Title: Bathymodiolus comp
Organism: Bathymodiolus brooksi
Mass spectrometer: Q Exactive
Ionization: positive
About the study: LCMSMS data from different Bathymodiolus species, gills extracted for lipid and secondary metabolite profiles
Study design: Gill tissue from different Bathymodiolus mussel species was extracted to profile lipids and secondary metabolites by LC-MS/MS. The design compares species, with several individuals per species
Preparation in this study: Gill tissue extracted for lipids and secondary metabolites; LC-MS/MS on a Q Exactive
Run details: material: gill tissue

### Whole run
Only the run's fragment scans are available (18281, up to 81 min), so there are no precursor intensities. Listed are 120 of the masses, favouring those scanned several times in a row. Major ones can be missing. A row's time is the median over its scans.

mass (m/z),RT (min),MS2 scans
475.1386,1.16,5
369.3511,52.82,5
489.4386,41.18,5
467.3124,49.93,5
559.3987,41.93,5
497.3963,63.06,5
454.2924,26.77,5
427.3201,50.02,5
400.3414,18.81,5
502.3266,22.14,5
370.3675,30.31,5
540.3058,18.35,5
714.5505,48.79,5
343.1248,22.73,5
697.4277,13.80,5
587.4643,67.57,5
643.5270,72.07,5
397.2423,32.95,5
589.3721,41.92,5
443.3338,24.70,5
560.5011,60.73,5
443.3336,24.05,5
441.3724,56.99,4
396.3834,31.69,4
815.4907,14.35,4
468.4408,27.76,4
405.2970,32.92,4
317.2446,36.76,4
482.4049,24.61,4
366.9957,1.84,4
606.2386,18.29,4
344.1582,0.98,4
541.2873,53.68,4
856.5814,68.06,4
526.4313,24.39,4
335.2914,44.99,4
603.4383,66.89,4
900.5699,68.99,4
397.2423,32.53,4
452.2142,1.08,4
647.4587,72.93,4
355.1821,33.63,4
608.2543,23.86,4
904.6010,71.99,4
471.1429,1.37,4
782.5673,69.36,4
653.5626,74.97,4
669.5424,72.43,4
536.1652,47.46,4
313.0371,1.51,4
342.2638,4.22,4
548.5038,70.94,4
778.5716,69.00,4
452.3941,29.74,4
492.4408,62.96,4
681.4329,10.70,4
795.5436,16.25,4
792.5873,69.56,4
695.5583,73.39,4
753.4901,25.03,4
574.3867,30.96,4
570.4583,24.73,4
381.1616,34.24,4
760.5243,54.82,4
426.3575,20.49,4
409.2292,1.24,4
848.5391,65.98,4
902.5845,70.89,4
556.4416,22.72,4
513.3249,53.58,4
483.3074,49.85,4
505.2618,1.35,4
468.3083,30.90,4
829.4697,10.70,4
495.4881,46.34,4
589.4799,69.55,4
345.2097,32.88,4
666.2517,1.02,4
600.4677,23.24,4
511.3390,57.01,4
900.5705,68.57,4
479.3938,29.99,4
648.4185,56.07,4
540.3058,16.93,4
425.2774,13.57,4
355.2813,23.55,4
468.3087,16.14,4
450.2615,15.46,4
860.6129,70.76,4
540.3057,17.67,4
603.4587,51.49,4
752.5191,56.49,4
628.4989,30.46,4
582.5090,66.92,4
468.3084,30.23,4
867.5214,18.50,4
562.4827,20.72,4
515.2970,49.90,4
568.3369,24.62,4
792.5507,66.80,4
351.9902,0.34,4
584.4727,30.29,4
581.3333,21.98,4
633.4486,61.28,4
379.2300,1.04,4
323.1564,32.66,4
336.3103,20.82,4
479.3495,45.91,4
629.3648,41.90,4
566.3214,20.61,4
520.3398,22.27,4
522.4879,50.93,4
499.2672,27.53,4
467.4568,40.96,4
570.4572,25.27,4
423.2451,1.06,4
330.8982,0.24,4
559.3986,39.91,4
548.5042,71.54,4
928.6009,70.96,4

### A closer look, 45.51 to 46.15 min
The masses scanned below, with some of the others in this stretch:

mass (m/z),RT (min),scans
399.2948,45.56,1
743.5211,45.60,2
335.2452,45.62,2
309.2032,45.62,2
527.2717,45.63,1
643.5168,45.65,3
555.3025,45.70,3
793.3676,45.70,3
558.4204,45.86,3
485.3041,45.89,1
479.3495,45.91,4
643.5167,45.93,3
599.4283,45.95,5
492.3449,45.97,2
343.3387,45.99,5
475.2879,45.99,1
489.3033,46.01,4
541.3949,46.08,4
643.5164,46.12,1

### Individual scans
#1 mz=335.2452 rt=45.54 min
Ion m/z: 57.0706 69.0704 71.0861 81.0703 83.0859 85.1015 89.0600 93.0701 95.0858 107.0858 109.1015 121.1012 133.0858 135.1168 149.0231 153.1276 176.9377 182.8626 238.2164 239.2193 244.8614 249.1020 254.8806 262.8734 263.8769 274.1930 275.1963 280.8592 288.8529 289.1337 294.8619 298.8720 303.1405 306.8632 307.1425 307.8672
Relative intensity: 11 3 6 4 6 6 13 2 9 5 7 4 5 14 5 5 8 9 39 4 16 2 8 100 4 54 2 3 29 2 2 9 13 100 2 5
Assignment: Low-mass fragments fit 135.1168 C10H15+, 133.0858 C6H13O3+, 109.1015 C8H13+, 107.0858 C8H11+, 95.0858 C7H11+, 89.0600 C4H9O2+, 85.1015 C6H13+, 83.0859 C6H11+, 71.0861 C5H11+.

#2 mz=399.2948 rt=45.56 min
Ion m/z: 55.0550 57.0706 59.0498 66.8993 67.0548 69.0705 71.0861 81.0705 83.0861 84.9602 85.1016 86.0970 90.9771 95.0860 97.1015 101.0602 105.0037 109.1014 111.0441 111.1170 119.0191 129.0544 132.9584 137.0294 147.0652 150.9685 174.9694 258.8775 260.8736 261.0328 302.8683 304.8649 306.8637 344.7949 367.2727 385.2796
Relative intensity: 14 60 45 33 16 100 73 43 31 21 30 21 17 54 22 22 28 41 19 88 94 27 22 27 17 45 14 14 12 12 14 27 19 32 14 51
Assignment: Low-mass fragments fit 111.1170 C8H15+, 111.0441 C6H7O2+, 109.1014 C8H13+, 101.0602 C5H9O2+, 97.1015 C7H13+, 95.0860 C7H11+, 86.0970 C5H12N+, 85.1016 C6H13+, 83.0861 C6H11+, 81.0705 C6H9+, 71.0861 C5H11+, 69.0705 C5H9+, 67.0548 C5H7+. Possible markers: 86.0970 (leucine or isoleucine immonium).

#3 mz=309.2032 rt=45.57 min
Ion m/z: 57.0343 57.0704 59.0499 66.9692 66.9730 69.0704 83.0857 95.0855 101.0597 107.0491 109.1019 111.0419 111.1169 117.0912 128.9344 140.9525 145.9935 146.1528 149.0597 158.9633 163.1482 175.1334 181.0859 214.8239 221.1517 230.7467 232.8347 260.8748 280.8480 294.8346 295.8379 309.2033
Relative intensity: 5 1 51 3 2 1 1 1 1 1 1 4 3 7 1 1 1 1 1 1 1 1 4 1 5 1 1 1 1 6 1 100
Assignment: [M+Na]+ of C16H30O4; a weak lead is 2,2,4-Trimethyl-1,3-pentadienol diisobutyrate, CC(C)C(=O)OCC(C)(C)C(OC(=O)C(C)C)C(C)C or something close to it. (p = 0.60).
Fragment ions: m/z 309.2033 C16H30NaO4+ precursor; m/z 221.1517 C12H22NaO2+ loss of C4H8O2; m/z 117.0912 C6H13O2+; m/z 111.1169 C8H15+; m/z 111.0419 C4H8NaO2+; m/z 59.0499 C3H7O+; m/z 57.0343 C3H5O+
Candidates for C16H30O4 [M+Na]+, with the chance of each: 2,2,4-Trimethyl-1,3-pentadienol diisobutyrate, CC(C)C(=O)OCC(C)(C)C(OC(=O)C(C)C)C(C)C (0.30); none of these (0.70)

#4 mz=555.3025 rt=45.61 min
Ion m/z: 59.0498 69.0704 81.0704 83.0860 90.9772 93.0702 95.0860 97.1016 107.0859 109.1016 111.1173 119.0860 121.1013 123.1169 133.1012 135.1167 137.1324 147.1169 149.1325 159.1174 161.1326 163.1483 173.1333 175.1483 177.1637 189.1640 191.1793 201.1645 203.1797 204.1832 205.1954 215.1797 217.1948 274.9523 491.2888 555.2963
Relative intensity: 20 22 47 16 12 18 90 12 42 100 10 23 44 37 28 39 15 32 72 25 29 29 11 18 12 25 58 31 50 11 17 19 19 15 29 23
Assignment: Precursor loses CH2O2 + H2O to 491.2888. Low-mass fragments fit 173.1333 C13H17+, 163.1483 C12H19+, 161.1326 C12H17+, 159.1174 C12H15+, 149.1325 C11H17+, 147.1169 C11H15+, 137.1324 C10H17+, 135.1167 C10H15+, 133.1012 C10H13+, 123.1169 C9H15+, 121.1013 C9H13+, 119.0860 C9H11+, 111.1173 C8H15+, 109.1016 C8H13+, 107.0859 C8H11+, 97.1016 C7H13+, 95.0860 C7H11+, 93.0702 C7H9+, 83.0860 C6H11+, 81.0704 C6H9+, 69.0704 C5H9+, 59.0498 C3H7O+. Candidate ion formulas, none certain: C26H43N4O9+ 0.19; C25H47O13+ 0.09.

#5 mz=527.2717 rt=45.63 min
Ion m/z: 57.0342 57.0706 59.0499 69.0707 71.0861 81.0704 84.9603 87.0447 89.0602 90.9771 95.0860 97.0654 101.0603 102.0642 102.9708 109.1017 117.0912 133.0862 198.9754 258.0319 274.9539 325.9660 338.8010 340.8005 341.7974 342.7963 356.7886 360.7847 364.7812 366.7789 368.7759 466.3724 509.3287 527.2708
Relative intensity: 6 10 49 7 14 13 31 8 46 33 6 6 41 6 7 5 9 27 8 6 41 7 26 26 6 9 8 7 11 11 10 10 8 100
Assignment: Low-mass fragments fit 133.0862 C6H13O3+, 117.0912 C6H13O2+, 109.1017 C8H13+, 101.0603 C5H9O2+, 97.0654 C6H9O+, 95.0860 C7H11+, 89.0602 C4H9O2+, 87.0447 C4H7O2+, 81.0704 C6H9+, 71.0861 C5H11+, 57.0706 C4H9+. Possible markers: 133.0862 (polyethylene glycol unit), 89.0602 (polyethylene glycol unit).

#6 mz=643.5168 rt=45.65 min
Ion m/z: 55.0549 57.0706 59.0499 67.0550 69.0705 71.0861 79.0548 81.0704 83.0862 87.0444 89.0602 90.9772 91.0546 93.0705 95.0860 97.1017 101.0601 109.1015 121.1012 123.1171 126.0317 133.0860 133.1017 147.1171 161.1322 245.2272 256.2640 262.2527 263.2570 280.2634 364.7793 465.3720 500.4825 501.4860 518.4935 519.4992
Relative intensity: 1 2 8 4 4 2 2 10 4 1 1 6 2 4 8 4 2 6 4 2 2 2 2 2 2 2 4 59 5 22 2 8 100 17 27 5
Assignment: [M+H]+ of C36H71N2O5P; a weak lead is CCCCCCCCCC=CCCC=CC(O)C(COP(=O)(O)CCN)NC(=O)CCCCCCCCCCCCCCC or something close to it. (p = 0.52). Likely class: Sphingolipids.
Fragment ions: m/z 518.4935 C34H64NO2+; m/z 500.4825 C34H62NO+; m/z 465.3720 C25H54O5P+; m/z 280.2634 C18H34NO+; m/z 262.2527 C18H32N+; m/z 256.2640 C16H34NO+; m/z 109.1015 C8H13+; m/z 95.0860 C7H11+; m/z 81.0704 C6H9+; m/z 59.0499 C3H7O+
Candidates for C36H71N2O5P [M+H]+, with the chance of each: CCCCCCCCCC=CCCC=CC(O)C(COP(=O)(O)CCN)NC(=O)CCCCCCCCCCCCCCC (0.38); none of these (0.62)

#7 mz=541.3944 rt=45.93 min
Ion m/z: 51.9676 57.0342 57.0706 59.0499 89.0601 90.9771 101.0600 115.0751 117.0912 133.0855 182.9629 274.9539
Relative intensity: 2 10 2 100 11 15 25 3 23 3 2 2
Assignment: [M+H]+ of C27H56O10; best candidate, uncertain: PPG (9), CC(O)COC(C)COC(C)COC(C)COC(C)COC(C)COC(C)COC(C)COC(C)CO. (p = 0.63).
Fragment ions: m/z 117.0912 C6H13O2+; m/z 101.0600 C5H9O2+; m/z 89.0601 C4H9O2+; m/z 59.0499 C3H7O+; m/z 57.0342 C3H5O+
Candidates for C27H56O10 [M+H]+, with the chance of each: PPG (9), CC(O)COC(C)COC(C)COC(C)COC(C)COC(C)COC(C)COC(C)COC(C)CO (0.63); none of these (0.37)

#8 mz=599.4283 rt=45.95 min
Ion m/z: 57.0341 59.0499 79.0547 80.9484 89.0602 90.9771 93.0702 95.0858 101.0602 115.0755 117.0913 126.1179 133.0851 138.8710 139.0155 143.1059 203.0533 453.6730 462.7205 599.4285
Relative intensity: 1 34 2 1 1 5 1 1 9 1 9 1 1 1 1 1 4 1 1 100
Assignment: Likely Daucosterol, CCC(CCC(C)C1CCC2C3CC=C4CC(OC5OC(CO)C(O)C(O)C5O)CCC4(C)C3CCC12C)C(C)C or a close isomer (C35H60O6, [M+Na]+). (p = 0.72).
Fragment ions: m/z 599.4285 C35H60NaO6+ precursor; m/z 203.0533 C6H12NaO6+; m/z 117.0913 C6H13O2+; m/z 115.0755 C6H11O2+; m/z 101.0602 C5H9O2+; m/z 79.0547 C6H7+; m/z 59.0499 C3H7O+

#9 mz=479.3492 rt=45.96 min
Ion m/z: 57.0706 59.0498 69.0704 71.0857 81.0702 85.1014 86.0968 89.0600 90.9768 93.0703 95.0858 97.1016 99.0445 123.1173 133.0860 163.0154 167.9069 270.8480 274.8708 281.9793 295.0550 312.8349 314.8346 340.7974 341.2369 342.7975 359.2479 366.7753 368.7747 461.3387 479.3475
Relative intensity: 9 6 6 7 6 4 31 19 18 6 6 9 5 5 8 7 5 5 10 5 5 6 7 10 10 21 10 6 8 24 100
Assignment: Low-mass fragments fit 133.0860 C6H13O3+, 123.1173 C9H15+, 99.0445 C5H7O2+, 97.1016 C7H13+, 95.0858 C7H11+, 93.0703 C7H9+, 89.0600 C4H9O2+, 86.0968 C5H12N+, 85.1014 C6H13+, 81.0702 C6H9+, 71.0857 C5H11+, 69.0704 C5H9+, 59.0498 C3H7O+. Possible markers: 133.0860 (polyethylene glycol unit), 89.0600 (polyethylene glycol unit), 86.0968 (leucine or isoleucine immonium).

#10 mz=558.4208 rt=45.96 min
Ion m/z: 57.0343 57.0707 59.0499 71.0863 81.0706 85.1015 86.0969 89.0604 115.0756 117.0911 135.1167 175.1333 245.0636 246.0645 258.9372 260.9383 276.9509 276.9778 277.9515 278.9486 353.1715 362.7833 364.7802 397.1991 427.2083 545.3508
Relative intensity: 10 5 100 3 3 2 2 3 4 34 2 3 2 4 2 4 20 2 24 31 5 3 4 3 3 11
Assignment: Likely PPG (9), CC(O)COC(C)COC(C)COC(C)COC(C)COC(C)COC(C)COC(C)COC(C)CO (C27H56O10, [M+NH4]+). (p = 0.86).
Fragment ions: m/z 117.0911 C6H13O2+; m/z 115.0756 C6H11O2+; m/z 59.0499 C3H7O+; m/z 57.0707 C4H9+; m/z 57.0343 C3H5O+
Candidates for C27H56O10 [M+NH4]+, with the chance of each: PPG (9), CC(O)COC(C)COC(C)COC(C)COC(C)COC(C)COC(C)COC(C)COC(C)CO (0.86); none of these (0.14)

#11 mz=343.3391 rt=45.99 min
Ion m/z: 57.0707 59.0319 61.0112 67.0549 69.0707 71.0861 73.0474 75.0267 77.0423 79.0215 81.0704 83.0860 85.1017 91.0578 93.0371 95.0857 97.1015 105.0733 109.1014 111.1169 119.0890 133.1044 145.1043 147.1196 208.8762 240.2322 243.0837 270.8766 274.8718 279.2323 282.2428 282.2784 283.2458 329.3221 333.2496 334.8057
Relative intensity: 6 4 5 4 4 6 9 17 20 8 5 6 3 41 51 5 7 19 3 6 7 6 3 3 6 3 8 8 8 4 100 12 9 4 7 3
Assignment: Low-mass fragments fit 111.1169 C8H15+, 97.1015 C7H13+, 95.0857 C7H11+, 83.0860 C6H11+, 71.0861 C5H11+.

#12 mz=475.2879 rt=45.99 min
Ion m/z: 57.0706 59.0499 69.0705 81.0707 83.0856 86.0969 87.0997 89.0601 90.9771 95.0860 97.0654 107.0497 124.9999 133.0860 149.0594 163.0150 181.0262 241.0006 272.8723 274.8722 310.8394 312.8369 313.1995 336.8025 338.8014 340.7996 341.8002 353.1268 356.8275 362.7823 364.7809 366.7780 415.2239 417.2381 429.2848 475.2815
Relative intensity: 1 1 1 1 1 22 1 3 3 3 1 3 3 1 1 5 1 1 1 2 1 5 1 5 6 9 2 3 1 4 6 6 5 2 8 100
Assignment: Precursor loses CH2O2 to 429.2848. Low-mass fragments fit 133.0860 C6H13O3+, 107.0497 C7H7O+, 95.0860 C7H11+, 89.0601 C4H9O2+, 86.0969 C5H12N+, 69.0705 C5H9+.

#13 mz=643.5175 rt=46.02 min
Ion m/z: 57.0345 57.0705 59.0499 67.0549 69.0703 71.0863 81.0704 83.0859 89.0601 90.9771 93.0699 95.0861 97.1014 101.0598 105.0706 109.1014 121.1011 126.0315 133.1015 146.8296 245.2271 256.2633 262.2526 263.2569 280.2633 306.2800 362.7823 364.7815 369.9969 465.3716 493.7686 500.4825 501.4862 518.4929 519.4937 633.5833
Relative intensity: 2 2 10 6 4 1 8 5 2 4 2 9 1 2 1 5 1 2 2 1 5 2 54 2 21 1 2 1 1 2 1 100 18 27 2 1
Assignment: [M+H]+ of C36H71N2O5P; a weak lead is CCCCCCCCCC=CCCC=CC(O)C(COP(=O)(O)CCN)NC(=O)CCCCCCCCCCCCCCC or something close to it. (p = 0.52). Likely class: Sphingolipids.
Fragment ions: m/z 518.4929 C34H64NO2+; m/z 500.4825 C34H62NO+; m/z 280.2633 C18H34NO+; m/z 245.2271 C18H29+; m/z 109.1014 C8H13+; m/z 95.0861 C7H11+; m/z 83.0859 C6H11+; m/z 81.0704 C6H9+; m/z 69.0703 C5H9+; m/z 67.0549 C5H7+; m/z 59.0499 C3H7O+
Candidates for C36H71N2O5P [M+H]+, with the chance of each: CCCCCCCCCC=CCCC=CC(O)C(COP(=O)(O)CCN)NC(=O)CCCCCCCCCCCCCCC (0.38); none of these (0.62)

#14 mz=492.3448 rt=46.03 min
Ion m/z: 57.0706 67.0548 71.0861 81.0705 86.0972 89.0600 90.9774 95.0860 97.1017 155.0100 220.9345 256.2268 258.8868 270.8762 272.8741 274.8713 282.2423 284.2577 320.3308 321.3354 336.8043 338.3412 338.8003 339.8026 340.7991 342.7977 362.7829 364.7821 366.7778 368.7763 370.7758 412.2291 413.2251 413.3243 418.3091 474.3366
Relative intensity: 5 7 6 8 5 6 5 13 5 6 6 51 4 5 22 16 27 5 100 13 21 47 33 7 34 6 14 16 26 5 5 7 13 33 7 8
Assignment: The ion is C25H51NO6P+.

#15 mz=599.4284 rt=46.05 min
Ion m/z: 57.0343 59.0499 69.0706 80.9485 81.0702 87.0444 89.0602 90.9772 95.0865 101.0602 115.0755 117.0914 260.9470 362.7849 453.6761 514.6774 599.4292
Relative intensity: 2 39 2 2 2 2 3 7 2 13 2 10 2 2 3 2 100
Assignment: Likely Daucosterol, CCC(CCC(C)C1CCC2C3CC=C4CC(OC5OC(CO)C(O)C(O)C5O)CCC4(C)C3CCC12C)C(C)C or a close isomer (C35H60O6, [M+Na]+). (p = 0.71).
Fragment ions: m/z 599.4292 C35H60NaO6+ precursor; m/z 117.0914 C6H13O2+; m/z 101.0602 C5H9O2+; m/z 95.0865 C7H11+; m/z 87.0444 C4H7O2+; m/z 81.0702 C6H9+; m/z 69.0706 C5H9+; m/z 59.0499 C3H7O+; m/z 57.0343 C3H5O+

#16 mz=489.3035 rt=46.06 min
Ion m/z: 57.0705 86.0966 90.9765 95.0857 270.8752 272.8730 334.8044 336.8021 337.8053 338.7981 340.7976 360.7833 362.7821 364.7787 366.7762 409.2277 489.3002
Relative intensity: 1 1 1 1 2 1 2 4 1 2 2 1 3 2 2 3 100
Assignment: Low-mass fragments fit 95.0857 C7H11+, 86.0966 C5H12N+, 57.0705 C4H9+.

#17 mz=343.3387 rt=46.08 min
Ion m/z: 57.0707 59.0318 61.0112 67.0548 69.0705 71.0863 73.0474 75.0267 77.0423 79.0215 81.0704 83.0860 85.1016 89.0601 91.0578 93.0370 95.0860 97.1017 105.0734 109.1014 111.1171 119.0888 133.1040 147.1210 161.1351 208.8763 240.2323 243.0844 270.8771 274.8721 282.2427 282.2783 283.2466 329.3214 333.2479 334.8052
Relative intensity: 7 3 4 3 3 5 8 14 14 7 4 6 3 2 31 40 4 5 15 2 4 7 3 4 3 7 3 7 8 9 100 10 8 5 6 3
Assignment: Low-mass fragments fit 97.1017 C7H13+, 83.0860 C6H11+.

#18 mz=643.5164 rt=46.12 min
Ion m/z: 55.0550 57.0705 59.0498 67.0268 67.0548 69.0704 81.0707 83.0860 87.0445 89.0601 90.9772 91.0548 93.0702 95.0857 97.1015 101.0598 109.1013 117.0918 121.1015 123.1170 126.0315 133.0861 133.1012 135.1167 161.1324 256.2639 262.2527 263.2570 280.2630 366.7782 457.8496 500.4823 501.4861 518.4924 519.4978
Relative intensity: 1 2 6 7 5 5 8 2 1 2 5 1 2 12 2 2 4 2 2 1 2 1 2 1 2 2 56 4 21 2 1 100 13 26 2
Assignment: The ion is C36H72N2O5P+.

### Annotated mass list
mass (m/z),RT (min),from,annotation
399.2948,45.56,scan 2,unknown
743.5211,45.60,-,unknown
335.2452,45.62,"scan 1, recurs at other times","unknown (perhaps background, or a peak's tail)"
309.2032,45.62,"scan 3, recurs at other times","tentatively 2,2,4-Trimethyl-1,3-pentadienol diisobutyrate or an isomer, C16H30O4 [M+Na]+, usually a lab contaminant (perhaps background, or a peak's tail)"
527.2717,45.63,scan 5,unknown
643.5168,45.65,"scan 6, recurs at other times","tentatively CCCCCCCCCC=CCCC=CC(O)C(COP(=O)(O)CCN)NC(=O)CCCCCCCCCCCCCCC or an isomer, C36H71N2O5P [M+H]+ (perhaps background, or a peak's tail)"
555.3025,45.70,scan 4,unknown
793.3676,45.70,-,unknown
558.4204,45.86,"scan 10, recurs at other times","likely PPG (9), C27H56O10 [M+NH4]+, usually a lab contaminant (perhaps background, or a peak's tail)"
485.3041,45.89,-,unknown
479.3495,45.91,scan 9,unknown
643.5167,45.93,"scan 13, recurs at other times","tentatively CCCCCCCCCC=CCCC=CC(O)C(COP(=O)(O)CCN)NC(=O)CCCCCCCCCCCCCCC or an isomer, C36H71N2O5P [M+H]+ (perhaps background, or a peak's tail)"
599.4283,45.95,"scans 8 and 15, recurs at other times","likely Daucosterol or an isomer, C35H60O6 [M+Na]+ (perhaps background, or a peak's tail)"
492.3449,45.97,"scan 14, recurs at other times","probably C25H51NO6P+ (perhaps background, or a peak's tail)"
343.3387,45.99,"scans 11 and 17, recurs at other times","unknown (perhaps background, or a peak's tail)"
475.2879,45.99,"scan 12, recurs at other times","unknown (perhaps background, or a peak's tail)"
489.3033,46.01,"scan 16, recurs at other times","unknown (perhaps background, or a peak's tail)"
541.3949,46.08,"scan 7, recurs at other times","tentatively PPG (9), C27H56O10 [M+H]+, usually a lab contaminant (perhaps background, or a peak's tail)"
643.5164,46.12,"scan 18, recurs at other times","probably C36H72N2O5P+ (perhaps background, or a peak's tail)"